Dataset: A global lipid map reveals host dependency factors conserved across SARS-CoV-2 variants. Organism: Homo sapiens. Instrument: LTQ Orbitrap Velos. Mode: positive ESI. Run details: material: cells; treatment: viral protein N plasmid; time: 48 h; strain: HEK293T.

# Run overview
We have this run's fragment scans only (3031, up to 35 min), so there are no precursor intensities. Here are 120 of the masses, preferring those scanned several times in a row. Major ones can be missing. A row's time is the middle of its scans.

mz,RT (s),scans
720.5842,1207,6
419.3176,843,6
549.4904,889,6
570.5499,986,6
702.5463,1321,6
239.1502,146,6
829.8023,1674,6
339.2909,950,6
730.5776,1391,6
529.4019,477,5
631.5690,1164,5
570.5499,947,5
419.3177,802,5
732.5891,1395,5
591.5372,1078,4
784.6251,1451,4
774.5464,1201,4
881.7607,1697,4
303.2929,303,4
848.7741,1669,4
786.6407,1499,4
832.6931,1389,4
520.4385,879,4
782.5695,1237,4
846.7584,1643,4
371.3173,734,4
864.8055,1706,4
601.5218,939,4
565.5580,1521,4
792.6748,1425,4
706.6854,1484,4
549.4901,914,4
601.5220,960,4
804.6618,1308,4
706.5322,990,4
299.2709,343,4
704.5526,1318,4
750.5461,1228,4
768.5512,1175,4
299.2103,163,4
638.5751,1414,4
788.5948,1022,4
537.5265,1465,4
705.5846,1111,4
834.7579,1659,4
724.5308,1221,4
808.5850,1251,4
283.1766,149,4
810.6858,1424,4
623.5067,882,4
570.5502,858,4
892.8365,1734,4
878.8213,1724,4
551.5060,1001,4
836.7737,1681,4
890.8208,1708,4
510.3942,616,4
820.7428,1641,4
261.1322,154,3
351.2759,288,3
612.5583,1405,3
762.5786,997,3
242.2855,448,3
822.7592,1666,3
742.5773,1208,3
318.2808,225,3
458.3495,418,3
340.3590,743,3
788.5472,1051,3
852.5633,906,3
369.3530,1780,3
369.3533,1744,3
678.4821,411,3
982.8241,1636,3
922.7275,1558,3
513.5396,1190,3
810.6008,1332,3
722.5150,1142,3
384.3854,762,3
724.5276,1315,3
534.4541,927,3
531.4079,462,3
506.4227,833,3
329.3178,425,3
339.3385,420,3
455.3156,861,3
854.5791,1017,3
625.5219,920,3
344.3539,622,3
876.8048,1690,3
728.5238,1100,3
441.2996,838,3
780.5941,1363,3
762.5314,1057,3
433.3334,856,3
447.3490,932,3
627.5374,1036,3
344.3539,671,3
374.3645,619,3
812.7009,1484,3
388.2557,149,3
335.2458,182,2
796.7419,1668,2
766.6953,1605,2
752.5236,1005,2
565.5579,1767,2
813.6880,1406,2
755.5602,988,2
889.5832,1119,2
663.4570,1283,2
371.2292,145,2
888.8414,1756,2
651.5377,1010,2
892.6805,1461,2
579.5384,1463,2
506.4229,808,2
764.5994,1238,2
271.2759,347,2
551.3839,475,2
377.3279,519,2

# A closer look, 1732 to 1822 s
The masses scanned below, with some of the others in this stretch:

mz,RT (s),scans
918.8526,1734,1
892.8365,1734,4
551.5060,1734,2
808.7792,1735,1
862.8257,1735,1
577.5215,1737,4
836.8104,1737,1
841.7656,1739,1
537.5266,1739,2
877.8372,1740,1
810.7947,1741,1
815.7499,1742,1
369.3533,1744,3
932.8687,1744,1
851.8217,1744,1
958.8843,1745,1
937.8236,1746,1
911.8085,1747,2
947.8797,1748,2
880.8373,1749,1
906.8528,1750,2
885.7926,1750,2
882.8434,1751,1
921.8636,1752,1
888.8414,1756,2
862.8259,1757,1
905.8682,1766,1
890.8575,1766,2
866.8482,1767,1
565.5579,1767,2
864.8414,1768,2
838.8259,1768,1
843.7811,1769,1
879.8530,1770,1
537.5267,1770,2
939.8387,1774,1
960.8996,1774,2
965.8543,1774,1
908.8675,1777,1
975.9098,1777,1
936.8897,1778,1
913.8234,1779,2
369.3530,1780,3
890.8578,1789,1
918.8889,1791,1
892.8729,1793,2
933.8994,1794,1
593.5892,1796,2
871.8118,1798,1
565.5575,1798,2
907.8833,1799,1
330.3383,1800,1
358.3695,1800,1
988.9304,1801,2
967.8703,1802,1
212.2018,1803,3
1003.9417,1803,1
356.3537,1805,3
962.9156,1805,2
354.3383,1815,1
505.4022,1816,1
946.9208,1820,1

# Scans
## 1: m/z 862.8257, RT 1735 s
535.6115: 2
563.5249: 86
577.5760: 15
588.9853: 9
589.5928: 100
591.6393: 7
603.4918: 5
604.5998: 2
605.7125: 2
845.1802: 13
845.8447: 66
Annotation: Best ion formula, uncertain: C55H108NO5+.

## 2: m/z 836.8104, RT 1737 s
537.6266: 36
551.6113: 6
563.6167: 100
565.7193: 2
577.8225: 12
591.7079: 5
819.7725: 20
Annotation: Best ion formula, uncertain: C53H106NO5+.
Assigned peaks: 563.6167 C39H79O+

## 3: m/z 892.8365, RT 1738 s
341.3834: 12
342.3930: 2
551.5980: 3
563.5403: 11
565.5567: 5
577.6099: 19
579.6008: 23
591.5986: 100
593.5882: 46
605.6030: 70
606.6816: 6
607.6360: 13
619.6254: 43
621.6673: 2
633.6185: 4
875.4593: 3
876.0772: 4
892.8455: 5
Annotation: Composition C56H110NO6+; not identified further. A better scan would help confirm this.

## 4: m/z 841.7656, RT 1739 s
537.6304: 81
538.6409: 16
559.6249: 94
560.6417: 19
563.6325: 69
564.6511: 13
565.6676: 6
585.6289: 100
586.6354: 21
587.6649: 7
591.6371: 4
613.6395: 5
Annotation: Composition C53H102NaO5+; not identified further. Another ion of the same compound would help confirm this.

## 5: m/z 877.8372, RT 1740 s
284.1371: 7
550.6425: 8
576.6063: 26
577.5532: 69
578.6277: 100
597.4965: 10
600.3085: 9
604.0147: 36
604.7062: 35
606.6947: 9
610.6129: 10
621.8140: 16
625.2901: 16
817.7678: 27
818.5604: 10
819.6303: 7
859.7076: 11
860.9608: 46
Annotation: Best ion formula, uncertain: C55H109N2O5+. A better scan would help confirm this.

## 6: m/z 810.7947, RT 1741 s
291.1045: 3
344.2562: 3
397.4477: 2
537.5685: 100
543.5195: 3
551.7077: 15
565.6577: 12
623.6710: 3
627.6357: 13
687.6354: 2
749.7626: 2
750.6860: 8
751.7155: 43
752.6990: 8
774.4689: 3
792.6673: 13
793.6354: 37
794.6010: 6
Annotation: Best ion formula, uncertain: C51H104NO5+.

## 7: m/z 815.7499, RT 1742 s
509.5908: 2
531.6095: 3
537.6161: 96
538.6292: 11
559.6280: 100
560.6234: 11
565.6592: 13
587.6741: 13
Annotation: Best ion formula, uncertain: C51H100NaO5+. Another ion of the same compound would help confirm this.

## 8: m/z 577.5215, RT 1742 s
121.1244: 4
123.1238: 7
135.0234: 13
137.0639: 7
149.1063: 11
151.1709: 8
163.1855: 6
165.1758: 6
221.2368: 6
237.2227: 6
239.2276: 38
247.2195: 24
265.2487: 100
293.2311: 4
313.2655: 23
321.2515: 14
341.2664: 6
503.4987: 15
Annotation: Best ion formula, uncertain: C37H69O4+. Some main peaks are unassigned, so the spectrum may be mixed.

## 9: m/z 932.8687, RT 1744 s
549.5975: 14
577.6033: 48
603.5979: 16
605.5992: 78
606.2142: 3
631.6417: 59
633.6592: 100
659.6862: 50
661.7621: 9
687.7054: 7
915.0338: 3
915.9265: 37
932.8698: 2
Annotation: Best ion formula, uncertain: C59H114NO6+.

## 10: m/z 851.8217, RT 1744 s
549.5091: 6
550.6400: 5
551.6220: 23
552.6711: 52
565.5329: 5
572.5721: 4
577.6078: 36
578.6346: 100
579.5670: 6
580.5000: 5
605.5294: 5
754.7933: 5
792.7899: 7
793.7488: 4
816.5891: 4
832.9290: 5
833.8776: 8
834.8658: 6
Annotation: Best ion formula, uncertain: C53H107N2O5+. A better scan would help confirm this.

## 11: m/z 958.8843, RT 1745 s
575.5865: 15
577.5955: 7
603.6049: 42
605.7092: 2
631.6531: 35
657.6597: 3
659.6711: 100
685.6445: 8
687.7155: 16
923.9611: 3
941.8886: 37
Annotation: Composition C61H116NO6+; not identified further. A better scan would help confirm this.

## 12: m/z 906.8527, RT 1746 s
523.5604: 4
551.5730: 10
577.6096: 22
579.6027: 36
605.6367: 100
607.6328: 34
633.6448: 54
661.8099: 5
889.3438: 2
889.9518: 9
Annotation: Best ion formula, uncertain: C57H112NO6+. A better scan would help confirm this.

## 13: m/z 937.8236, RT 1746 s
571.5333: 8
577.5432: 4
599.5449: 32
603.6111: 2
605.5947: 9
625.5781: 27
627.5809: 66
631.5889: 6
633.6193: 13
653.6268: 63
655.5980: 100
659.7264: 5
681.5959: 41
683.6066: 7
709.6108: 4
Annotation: Composition C59H110NaO6+; not identified further. A better scan would help confirm this.

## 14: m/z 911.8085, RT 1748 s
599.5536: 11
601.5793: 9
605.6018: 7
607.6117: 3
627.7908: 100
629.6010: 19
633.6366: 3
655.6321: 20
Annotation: Composition C57H108NaO6+; not identified further. A better scan would help confirm this.

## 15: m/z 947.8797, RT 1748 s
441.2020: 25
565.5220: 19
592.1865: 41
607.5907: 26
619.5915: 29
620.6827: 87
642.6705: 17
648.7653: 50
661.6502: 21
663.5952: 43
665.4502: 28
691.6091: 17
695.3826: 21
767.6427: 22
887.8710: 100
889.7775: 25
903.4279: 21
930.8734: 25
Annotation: Best ion formula, uncertain: C59H115N2O6+. Another ion of the same compound would help confirm this.

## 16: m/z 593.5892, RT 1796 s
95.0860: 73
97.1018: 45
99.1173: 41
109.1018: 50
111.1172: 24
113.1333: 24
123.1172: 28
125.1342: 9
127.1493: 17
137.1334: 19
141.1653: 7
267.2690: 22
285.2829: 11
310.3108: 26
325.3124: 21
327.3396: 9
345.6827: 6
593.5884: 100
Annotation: Best ion formula, uncertain: C39H77O3+. A better scan would help confirm this.
Assigned peaks: 593.5884 precursor | 325.3124 C21H41O2+ | 267.2690 C18H35O+ | 141.1653 C10H21+ | 137.1334 C10H17+ | 127.1493 C9H19+ | 123.1172 C9H15+ | 113.1333 C8H17+ | 111.1172 C8H15+ | 109.1018 C8H13+ | 99.1173 C7H15+ | 97.1018 C7H13+ | 95.0860 C7H11+

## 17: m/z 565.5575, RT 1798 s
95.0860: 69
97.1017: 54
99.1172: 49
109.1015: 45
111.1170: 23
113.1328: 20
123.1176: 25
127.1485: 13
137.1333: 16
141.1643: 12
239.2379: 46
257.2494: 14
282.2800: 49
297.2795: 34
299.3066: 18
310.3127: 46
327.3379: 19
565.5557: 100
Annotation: By mass alone: 141.1643 C10H21+, 137.1333 C10H17+, 127.1485 C9H19+, 123.1176 C9H15+, 113.1328 C8H17+, 111.1170 C8H15+, 109.1015 C8H13+, 99.1172 C7H15+, 97.1017 C7H13+, 95.0860 C7H11+.

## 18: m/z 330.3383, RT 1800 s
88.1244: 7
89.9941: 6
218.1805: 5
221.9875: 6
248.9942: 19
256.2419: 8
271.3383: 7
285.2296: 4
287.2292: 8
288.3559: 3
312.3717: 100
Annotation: Best ion formula, uncertain: C20H44NO2+. Some main peaks are unassigned, so the spectrum may be mixed.

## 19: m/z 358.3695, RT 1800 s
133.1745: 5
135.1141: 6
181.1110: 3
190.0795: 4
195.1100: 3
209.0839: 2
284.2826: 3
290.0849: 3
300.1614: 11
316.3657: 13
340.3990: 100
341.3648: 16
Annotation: Composition C22H48NO2+; not identified further. A better scan would help confirm this.

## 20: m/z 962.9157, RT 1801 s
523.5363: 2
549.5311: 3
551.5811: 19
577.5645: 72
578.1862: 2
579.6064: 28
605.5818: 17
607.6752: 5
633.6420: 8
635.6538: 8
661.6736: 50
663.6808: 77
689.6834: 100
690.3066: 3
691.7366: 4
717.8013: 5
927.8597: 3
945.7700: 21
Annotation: Composition C61H120NO6+; not identified further. A better scan would help confirm this.

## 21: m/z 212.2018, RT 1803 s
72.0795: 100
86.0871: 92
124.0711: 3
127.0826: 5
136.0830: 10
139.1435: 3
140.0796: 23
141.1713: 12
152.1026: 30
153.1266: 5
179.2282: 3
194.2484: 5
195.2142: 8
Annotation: Best ion formula, uncertain: C13H26NO+. Some main peaks are unassigned, so the spectrum may be mixed.

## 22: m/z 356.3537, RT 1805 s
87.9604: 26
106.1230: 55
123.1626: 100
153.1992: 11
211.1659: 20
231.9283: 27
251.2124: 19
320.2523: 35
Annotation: Best ion formula, uncertain: C22H46NO2+.

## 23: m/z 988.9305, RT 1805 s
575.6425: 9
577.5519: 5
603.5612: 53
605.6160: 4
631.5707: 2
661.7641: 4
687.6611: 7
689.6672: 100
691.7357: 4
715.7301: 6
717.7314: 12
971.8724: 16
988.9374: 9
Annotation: Composition C63H122NO6+; not identified further. A better scan would help confirm this.

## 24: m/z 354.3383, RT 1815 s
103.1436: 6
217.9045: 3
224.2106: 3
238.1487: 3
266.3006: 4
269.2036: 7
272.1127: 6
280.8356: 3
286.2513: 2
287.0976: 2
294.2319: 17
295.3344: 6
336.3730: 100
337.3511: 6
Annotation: Best ion formula, uncertain: C22H44NO2+. Some main peaks are unassigned, so the spectrum may be mixed.

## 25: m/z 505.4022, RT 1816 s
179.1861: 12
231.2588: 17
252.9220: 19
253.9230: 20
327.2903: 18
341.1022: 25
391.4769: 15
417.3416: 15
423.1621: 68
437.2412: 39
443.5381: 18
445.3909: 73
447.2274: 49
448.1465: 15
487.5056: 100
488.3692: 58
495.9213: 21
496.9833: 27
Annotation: Best ion formula, uncertain: C30H53N2O4+. A better scan would help confirm this. Some main peaks are unassigned, so the spectrum may be mixed.

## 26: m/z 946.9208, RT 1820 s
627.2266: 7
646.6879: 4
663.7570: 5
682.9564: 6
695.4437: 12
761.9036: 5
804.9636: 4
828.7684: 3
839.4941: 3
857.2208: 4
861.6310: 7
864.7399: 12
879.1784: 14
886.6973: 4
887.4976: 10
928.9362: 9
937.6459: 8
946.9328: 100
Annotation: Best ion formula, uncertain: C61H120NO5+. A better scan would help confirm this.

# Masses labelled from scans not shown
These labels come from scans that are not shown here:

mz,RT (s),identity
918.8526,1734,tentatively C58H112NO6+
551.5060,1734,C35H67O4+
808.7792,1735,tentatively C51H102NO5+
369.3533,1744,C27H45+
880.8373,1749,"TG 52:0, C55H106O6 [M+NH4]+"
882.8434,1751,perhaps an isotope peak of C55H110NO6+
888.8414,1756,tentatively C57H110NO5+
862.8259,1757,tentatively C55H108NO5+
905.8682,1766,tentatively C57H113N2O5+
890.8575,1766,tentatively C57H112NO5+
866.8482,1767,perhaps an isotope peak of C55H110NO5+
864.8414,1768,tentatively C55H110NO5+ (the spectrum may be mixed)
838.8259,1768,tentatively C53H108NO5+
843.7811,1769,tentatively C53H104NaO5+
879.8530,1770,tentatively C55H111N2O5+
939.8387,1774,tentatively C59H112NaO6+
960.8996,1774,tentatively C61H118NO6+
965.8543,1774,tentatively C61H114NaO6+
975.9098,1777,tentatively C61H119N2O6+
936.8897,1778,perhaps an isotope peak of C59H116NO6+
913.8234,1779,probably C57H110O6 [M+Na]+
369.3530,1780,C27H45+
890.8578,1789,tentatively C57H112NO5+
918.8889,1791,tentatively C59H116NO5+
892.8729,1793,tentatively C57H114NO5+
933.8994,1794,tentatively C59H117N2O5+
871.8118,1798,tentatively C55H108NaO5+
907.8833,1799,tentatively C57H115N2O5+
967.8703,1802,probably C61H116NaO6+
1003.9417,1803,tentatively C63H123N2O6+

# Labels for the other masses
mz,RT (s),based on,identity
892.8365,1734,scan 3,probably C56H110NO6+
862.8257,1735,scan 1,tentatively C55H108NO5+
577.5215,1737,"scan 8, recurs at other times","tentatively C37H69O4+ (the spectrum may be mixed) (perhaps background, or a peak's tail)"
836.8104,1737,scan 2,tentatively C53H106NO5+
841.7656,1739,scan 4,probably C53H102NaO5+
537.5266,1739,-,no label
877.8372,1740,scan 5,tentatively C55H109N2O5+
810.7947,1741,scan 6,tentatively C51H104NO5+
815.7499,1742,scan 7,tentatively C51H100NaO5+
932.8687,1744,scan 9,tentatively C59H114NO6+
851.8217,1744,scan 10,tentatively C53H107N2O5+
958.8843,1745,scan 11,probably C61H116NO6+
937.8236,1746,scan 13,probably C59H110NaO6+
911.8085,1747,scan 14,probably C57H108NaO6+
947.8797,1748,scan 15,tentatively C59H115N2O6+
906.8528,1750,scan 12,tentatively C57H112NO6+
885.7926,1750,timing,probably [M+Na]+ of the molecule that gives 880.8373 (TG 52:0)
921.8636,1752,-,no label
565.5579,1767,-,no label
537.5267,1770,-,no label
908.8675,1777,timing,probably [M+NH4]+ of the molecule that gives 913.8234 (C57H110O6)
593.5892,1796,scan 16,tentatively C39H77O3+
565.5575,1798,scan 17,no label
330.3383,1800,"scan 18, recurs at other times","tentatively C20H44NO2+ (the spectrum may be mixed) (perhaps background, or a peak's tail)"
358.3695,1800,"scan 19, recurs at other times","probably C22H48NO2+ (perhaps background, or a peak's tail)"
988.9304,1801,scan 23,probably C63H122NO6+
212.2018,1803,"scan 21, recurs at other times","tentatively C13H26NO+ (the spectrum may be mixed) (perhaps background, or a peak's tail)"
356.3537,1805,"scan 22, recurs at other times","tentatively C22H46NO2+ (perhaps background, or a peak's tail)"
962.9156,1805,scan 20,probably C61H120NO6+
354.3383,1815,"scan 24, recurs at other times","tentatively C22H44NO2+ (the spectrum may be mixed) (perhaps background, or a peak's tail)"
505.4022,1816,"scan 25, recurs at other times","tentatively C30H53N2O4+ (the spectrum may be mixed) (perhaps background, or a peak's tail)"
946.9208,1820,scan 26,tentatively C61H120NO5+

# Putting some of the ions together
- At 1749 s, 2 masses probably come from one molecule, TG 52:0 (C55H106O6): 880.8373 [M+NH4]+ and 885.7926 [M+Na]+.
- At 1779 s, 2 masses probably come from one molecule, C57H110O6: 913.8234 [M+Na]+ and 908.8675 [M+NH4]+.